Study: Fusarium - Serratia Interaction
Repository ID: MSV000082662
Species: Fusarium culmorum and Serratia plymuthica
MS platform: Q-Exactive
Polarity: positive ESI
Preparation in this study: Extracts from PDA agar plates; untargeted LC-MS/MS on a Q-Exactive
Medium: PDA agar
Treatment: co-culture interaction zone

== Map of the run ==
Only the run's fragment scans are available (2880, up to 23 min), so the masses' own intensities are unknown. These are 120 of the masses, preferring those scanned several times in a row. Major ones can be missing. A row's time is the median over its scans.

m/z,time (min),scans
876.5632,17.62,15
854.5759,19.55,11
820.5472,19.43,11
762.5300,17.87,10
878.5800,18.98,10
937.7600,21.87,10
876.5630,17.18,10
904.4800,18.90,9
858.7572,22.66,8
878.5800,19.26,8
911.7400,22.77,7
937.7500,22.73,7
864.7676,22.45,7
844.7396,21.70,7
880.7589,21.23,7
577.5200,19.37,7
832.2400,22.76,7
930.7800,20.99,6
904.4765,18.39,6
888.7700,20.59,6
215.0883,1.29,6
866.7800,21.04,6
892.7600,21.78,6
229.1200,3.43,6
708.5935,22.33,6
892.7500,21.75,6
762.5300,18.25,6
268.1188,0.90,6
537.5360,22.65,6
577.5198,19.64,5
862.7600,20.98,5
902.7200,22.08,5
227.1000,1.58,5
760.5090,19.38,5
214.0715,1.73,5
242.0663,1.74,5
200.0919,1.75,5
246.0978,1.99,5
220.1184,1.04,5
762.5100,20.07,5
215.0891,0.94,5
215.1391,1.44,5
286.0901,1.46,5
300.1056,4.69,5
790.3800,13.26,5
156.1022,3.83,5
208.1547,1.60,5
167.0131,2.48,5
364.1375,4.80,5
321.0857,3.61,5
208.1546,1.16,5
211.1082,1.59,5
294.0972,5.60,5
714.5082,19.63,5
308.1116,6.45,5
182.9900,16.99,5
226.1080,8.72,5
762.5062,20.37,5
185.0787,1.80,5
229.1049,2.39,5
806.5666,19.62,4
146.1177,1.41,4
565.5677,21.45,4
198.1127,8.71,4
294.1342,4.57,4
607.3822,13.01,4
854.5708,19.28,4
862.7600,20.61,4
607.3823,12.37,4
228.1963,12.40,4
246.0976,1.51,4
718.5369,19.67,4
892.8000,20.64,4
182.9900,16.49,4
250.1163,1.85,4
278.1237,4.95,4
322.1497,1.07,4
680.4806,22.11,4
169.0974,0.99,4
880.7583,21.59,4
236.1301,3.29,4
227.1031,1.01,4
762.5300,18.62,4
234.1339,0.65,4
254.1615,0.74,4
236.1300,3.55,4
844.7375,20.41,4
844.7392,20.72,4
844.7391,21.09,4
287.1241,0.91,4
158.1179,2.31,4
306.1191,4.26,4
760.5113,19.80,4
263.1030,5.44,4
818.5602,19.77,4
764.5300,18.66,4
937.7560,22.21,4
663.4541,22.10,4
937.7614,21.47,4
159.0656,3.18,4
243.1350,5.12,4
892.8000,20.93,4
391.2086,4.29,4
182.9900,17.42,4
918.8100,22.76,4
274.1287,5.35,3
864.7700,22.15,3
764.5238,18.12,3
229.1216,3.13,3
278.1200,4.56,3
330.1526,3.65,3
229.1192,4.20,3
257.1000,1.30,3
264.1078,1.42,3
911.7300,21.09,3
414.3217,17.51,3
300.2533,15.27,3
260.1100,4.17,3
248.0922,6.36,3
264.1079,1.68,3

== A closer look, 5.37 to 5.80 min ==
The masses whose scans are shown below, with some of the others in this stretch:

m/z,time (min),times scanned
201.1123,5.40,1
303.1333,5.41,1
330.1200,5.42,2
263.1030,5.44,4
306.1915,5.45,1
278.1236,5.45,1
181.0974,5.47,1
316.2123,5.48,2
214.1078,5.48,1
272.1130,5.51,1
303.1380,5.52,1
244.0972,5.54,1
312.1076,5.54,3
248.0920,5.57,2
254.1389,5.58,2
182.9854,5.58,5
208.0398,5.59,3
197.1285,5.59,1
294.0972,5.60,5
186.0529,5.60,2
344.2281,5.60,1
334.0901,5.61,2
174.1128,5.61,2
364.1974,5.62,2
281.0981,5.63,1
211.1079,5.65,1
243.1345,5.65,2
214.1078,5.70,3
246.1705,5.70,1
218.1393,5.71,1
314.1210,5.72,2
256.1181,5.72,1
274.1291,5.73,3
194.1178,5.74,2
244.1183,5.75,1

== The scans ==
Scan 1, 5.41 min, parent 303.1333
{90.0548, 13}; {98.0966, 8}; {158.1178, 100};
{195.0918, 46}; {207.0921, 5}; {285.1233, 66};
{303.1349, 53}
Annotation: Best ion formula, uncertain: C16H19N2O4+.
Fragment ions:
- m/z 90.0548 C3H8NO2+
- m/z 98.0966 C6H12N+
- m/z 195.0918 C13H11N2+ loss of C3H8O4
- m/z 207.0921 C14H11N2+
- m/z 285.1233 C16H17N2O3+ loss of H2O
- m/z 303.1349 C16H19N2O4+ precursor

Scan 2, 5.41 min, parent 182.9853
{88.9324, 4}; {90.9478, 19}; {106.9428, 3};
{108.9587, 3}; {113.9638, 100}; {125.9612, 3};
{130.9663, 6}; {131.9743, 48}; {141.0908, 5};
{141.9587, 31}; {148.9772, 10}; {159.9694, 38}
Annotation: Reads as inorganic or metal-containing ion.

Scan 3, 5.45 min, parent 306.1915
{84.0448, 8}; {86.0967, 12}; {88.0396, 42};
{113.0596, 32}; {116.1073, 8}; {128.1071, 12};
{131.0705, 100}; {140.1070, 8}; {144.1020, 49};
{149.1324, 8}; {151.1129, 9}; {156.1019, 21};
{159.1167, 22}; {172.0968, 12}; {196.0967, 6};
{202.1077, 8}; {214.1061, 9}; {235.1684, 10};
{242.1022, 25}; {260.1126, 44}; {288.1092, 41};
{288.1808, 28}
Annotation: Ion C14H28NO6+, likely [M+H]+ of C14H27NO6; structure open.
Fragment ions:
- m/z 84.0448 C4H6NO+
- m/z 86.0967 C5H12N+
- m/z 88.0396 C3H6NO2+
- m/z 113.0596 C6H9O2+ loss of C8H19NO4
- m/z 116.1073 C6H14NO+ loss of C8H14O5
- m/z 128.1071 C7H14NO+ loss of C7H14O5
- m/z 131.0705 C6H11O3+ loss of C8H17NO3
- m/z 140.1070 C8H14NO+ loss of C6H14O5
- m/z 144.1020 C7H14NO2+ loss of C7H14O4
- m/z 149.1324 C11H17+
- m/z 151.1129 C10H15O+
- m/z 156.1019 C8H14NO2+ loss of C6H14O4
- m/z 159.1167 C12H15+
- m/z 172.0968 C8H14NO3+ loss of C6H14O3
- m/z 202.1077 C9H16NO4+ loss of C5H12O2
- m/z 288.1808 C14H26NO5+ loss of H2O

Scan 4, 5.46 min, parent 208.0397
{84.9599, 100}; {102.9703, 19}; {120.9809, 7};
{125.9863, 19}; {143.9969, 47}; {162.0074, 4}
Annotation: Likely calcium adduct ion: CaC7H10N3O2+.

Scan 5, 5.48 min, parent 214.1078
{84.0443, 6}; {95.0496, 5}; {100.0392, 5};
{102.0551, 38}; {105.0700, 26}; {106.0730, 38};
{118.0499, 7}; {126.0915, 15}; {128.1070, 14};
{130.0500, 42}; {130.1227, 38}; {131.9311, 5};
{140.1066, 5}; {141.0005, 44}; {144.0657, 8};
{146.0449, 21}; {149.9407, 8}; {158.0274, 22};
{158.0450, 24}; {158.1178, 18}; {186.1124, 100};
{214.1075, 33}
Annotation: Ion C10H16NO4+, likely [M+H]+ of C10H15NO4; structure open.
Fragment ions:
- m/z 84.0443 C4H6NO+ loss of C6H10O3
- m/z 95.0496 C6H7O+ loss of C4H9NO3
- m/z 100.0392 C4H6NO2+ loss of C6H10O2
- m/z 102.0551 C4H8NO2+ loss of C6H8O2
- m/z 105.0700 C8H9+ loss of C2H7NO4
- m/z 118.0499 C4H8NO3+ loss of C6H8O
- m/z 126.0915 C7H12NO+ loss of C3H4O3
- m/z 128.1070 C7H14NO+ loss of C3H2O3
- m/z 130.0500 C5H8NO3+ loss of C5H8O
- m/z 130.1227 C7H16NO+ loss of C3O3
- m/z 140.1066 C8H14NO+ loss of C2H2O3
- m/z 144.0657 C6H10NO3+ loss of C4H6O
- m/z 146.0449 C5H8NO4+ loss of C5H8
- m/z 158.0450 C6H8NO4+ loss of C4H8
- m/z 158.1178 C8H16NO2+ loss of C2O2
- m/z 186.1124 C9H16NO3+ loss of CO
- m/z 214.1075 C10H16NO4+ precursor

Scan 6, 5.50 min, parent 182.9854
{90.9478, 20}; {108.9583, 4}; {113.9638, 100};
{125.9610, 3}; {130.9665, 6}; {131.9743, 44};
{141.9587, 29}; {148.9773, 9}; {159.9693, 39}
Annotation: Reads as inorganic or metal-containing ion.

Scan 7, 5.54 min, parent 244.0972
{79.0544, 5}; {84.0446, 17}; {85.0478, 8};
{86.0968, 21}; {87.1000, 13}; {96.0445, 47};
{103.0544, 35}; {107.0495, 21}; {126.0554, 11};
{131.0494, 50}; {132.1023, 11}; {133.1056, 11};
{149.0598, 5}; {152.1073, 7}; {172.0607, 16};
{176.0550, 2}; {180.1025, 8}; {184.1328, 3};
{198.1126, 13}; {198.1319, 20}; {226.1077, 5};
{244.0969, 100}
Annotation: Best ion formula, uncertain: C14H14NO3+.
Fragment ions:
- m/z 79.0544 C6H7+ loss of C8H7NO3
- m/z 84.0446 C4H6NO+ loss of C10H8O2
- m/z 96.0445 C5H6NO+ loss of C9H8O2
- m/z 103.0544 C8H7+ loss of C6H7NO3
- m/z 107.0495 C7H7O+ loss of C7H7NO2
- m/z 126.0554 C6H8NO2+ loss of C8H6O
- m/z 131.0494 C9H7O+ loss of C5H7NO2
- m/z 149.0598 C9H9O2+ loss of C5H5NO
- m/z 244.0969 C14H14NO3+ precursor

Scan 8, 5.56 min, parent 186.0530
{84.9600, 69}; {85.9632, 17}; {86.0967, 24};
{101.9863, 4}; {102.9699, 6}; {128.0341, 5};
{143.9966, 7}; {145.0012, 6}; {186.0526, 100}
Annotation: Composition C9H9NNaO2+; not identified further. This ion alone may not settle the call.

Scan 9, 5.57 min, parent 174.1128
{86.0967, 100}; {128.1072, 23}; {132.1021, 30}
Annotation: Tentatively N-acetyl-l-leucine, CC(=O)NC(CC(C)C)C(=O)O or a related isomer (C8H15NO3, [M+H]+). Class: Carboxylic acids and derivatives.
Fragment ions:
- m/z 86.0967 C5H12N+ loss of C3H4O3
- m/z 128.1072 C7H14NO+ loss of CH2O2
- m/z 132.1021 C6H14NO2+ loss of C2H2O

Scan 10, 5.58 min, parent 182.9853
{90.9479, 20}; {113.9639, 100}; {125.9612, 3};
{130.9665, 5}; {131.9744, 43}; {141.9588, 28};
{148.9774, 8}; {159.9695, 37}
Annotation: Reads as inorganic or metal-containing ion.

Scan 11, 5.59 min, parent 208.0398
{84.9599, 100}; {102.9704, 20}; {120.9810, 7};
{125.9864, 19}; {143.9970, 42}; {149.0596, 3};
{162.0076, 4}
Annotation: Likely calcium adduct ion: CaC7H10N3O2+.

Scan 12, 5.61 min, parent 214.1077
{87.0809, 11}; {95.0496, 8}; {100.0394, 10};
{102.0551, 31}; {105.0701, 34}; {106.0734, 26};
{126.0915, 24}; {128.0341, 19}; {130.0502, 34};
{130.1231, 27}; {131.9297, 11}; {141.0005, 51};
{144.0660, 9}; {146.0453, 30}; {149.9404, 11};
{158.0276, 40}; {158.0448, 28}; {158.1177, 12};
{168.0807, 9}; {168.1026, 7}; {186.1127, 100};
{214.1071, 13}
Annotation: Ion C10H16NO4+, likely [M+H]+ of C10H15NO4; structure open.
Fragment ions:
- m/z 87.0809 C5H11O+ loss of C5H5NO3
- m/z 95.0496 C6H7O+ loss of C4H9NO3
- m/z 100.0394 C4H6NO2+ loss of C6H10O2
- m/z 102.0551 C4H8NO2+ loss of C6H8O2
- m/z 105.0701 C8H9+ loss of C2H7NO4
- m/z 126.0915 C7H12NO+ loss of C3H4O3
- m/z 128.0341 C5H6NO3+ loss of C5H10O
- m/z 130.0502 C5H8NO3+ loss of C5H8O
- m/z 130.1231 C7H16NO+ loss of C3O3
- m/z 144.0660 C6H10NO3+ loss of C4H6O
- m/z 146.0453 C5H8NO4+ loss of C5H8
- m/z 158.0448 C6H8NO4+ loss of C4H8
- m/z 158.1177 C8H16NO2+ loss of C2O2
- m/z 168.1026 C9H14NO2+ loss of CH2O2
- m/z 186.1127 C9H16NO3+ loss of CO
- m/z 214.1071 C10H16NO4+ precursor

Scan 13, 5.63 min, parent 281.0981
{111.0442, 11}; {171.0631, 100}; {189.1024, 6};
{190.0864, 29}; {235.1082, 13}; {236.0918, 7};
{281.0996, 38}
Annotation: Best ion formula, uncertain: C12H18NaO6+. This ion alone may not settle the call.
Fragment ions:
- m/z 111.0442 C6H7O2+ loss of C6H11NaO4
- m/z 171.0631 C6H12NaO4+ loss of C6H6O2
- m/z 281.0996 C12H18NaO6+ precursor

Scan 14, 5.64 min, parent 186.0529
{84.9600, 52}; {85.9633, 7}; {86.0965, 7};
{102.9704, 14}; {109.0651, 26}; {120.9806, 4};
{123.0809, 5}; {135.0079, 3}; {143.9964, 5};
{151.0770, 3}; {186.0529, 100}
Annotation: Composition C9H9NNaO2+; not identified further. This ion alone may not settle the call.

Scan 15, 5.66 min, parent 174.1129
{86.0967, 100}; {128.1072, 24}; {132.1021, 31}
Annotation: Tentatively N-acetyl-l-leucine, CC(=O)NC(CC(C)C)C(=O)O or a related isomer (C8H15NO3, [M+H]+).
Fragment ions:
- m/z 86.0967 C5H12N+ loss of C3H4O3
- m/z 128.1072 C7H14NO+ loss of CH2O2
- m/z 132.1021 C6H14NO2+ loss of C2H2O

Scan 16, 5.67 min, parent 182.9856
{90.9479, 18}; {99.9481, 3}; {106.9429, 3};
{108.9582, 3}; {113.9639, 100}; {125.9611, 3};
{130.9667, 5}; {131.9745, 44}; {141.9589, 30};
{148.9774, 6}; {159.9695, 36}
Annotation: Reads as inorganic or metal-containing ion.

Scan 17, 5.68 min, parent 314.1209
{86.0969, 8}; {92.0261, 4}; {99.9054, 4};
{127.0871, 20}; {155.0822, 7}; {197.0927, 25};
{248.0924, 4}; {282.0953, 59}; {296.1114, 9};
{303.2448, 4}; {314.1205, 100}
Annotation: Best ion formula, uncertain: C12H21NNaO7+. This ion alone may not settle the call.
Fragment ions:
- m/z 86.0969 C5H12N+
- m/z 282.0953 C11H17NNaO6+ loss of CH4O
- m/z 296.1114 C12H19NNaO6+ loss of H2O
- m/z 314.1205 C12H21NNaO7+ precursor

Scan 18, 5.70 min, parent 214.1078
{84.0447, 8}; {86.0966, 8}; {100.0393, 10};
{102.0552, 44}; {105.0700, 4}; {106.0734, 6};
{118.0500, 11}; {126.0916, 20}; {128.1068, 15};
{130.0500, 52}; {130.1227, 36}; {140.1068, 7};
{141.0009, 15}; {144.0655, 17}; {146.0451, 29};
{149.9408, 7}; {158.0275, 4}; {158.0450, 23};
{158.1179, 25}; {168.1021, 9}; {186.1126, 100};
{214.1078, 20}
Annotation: Ion C10H16NO4+, likely [M+H]+ of C10H15NO4; structure open.
Fragment ions:
- m/z 84.0447 C4H6NO+ loss of C6H10O3
- m/z 86.0966 C5H12N+ loss of C5H4O4
- m/z 100.0393 C4H6NO2+ loss of C6H10O2
- m/z 102.0552 C4H8NO2+ loss of C6H8O2
- m/z 118.0500 C4H8NO3+ loss of C6H8O
- m/z 126.0916 C7H12NO+ loss of C3H4O3
- m/z 128.1068 C7H14NO+ loss of C3H2O3
- m/z 130.0500 C5H8NO3+ loss of C5H8O
- m/z 130.1227 C7H16NO+ loss of C3O3
- m/z 140.1068 C8H14NO+ loss of C2H2O3
- m/z 144.0655 C6H10NO3+ loss of C4H6O
- m/z 146.0451 C5H8NO4+ loss of C5H8
- m/z 158.0450 C6H8NO4+ loss of C4H8
- m/z 158.1179 C8H16NO2+ loss of C2O2
- m/z 168.1021 C9H14NO2+ loss of CH2O2
- m/z 186.1126 C9H16NO3+ loss of CO
- m/z 214.1078 C10H16NO4+ precursor

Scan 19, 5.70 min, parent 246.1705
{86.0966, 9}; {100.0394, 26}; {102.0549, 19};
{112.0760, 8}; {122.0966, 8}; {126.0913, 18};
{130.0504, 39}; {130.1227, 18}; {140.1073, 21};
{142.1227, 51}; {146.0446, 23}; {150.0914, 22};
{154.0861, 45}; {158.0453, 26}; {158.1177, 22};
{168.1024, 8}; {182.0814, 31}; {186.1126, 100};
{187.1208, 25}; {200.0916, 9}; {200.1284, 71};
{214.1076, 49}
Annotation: Best ion formula, uncertain: C12H24NO4+.
Fragment ions:
- m/z 86.0966 C5H12N+ loss of C7H12O4
- m/z 100.0394 C4H6NO2+ loss of C8H18O2
- m/z 102.0549 C4H8NO2+ loss of C8H16O2
- m/z 112.0760 C6H10NO+ loss of C6H14O3
- m/z 122.0966 C8H12N+
- m/z 126.0913 C7H12NO+ loss of C5H12O3
- m/z 130.0504 C5H8NO3+ loss of C7H16O
- m/z 130.1227 C7H16NO+ loss of C5H8O3
- m/z 140.1073 C8H14NO+ loss of C4H10O3
- m/z 142.1227 C8H16NO+ loss of C4H8O3
- m/z 146.0446 C5H8NO4+ loss of C7H16
- m/z 150.0914 C9H12NO+
- m/z 158.1177 C8H16NO2+ loss of C4H8O2
- m/z 168.1024 C9H14NO2+
- m/z 186.1126 C9H16NO3+ loss of C3H8O
- m/z 200.1284 C10H18NO3+ loss of C2H6O

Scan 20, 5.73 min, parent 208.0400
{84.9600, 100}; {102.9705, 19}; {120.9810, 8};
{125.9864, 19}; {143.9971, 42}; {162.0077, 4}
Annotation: Likely calcium adduct ion: CaC7H10N3O2+.

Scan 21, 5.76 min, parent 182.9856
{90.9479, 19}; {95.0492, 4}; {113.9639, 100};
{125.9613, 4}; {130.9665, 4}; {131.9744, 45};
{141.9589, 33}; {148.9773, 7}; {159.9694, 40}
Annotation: Reads as inorganic or metal-containing ion.

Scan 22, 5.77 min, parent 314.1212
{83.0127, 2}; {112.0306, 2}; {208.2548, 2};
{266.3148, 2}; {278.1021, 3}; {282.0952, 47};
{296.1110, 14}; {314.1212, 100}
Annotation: Best ion formula, uncertain: C12H21NNaO7+. This ion alone may not settle the call.
Fragment ions:
- m/z 83.0127 C4H3O2+
- m/z 282.0952 C11H17NNaO6+ loss of CH4O
- m/z 296.1110 C12H19NNaO6+ loss of H2O
- m/z 314.1212 C12H21NNaO7+ precursor

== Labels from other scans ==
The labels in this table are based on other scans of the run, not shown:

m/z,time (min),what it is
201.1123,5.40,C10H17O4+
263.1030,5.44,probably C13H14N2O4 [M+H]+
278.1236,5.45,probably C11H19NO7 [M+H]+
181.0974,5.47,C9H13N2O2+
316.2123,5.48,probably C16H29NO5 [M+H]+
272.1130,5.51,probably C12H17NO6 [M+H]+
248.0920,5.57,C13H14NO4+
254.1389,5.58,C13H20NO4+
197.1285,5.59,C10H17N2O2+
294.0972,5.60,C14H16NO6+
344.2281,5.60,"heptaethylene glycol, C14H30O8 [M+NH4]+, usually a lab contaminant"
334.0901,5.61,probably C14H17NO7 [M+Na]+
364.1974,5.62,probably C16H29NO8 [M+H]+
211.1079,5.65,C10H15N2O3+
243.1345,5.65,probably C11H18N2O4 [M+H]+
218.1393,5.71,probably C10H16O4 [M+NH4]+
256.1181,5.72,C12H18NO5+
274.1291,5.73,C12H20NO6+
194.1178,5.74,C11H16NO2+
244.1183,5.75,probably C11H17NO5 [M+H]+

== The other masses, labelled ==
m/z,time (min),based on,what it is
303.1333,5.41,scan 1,tentatively C16H19N2O4+
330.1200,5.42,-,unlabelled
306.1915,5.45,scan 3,probably C14H27NO6 [M+H]+
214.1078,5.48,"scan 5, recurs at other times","probably C10H15NO4 [M+H]+ (perhaps background, or a peak's tail)"
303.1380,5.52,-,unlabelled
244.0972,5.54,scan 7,tentatively C14H14NO3+
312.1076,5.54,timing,probably [M+H]+ of the molecule that gives 334.0901 (C14H17NO7)
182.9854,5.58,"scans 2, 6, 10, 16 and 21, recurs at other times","probably an inorganic or metal-containing ion (perhaps background, or a peak's tail)"
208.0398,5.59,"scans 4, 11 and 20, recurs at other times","probably a calcium adduct ion (perhaps background, or a peak's tail)"
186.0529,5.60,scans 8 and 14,probably C9H9NNaO2+
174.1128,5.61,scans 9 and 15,"tentatively N-acetyl-l-leucine or an isomer, C8H15NO3 [M+H]+"
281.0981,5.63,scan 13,tentatively C12H18NaO6+
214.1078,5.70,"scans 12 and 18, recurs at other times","probably C10H15NO4 [M+H]+ (perhaps background, or a peak's tail)"
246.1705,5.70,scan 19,tentatively C12H24NO4+
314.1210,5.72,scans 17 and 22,tentatively C12H21NNaO7+

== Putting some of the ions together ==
- At 5.61 min, 2 masses probably come from one molecule, C14H17NO7: 334.0901 [M+Na]+ and 312.1076 [M+H]+.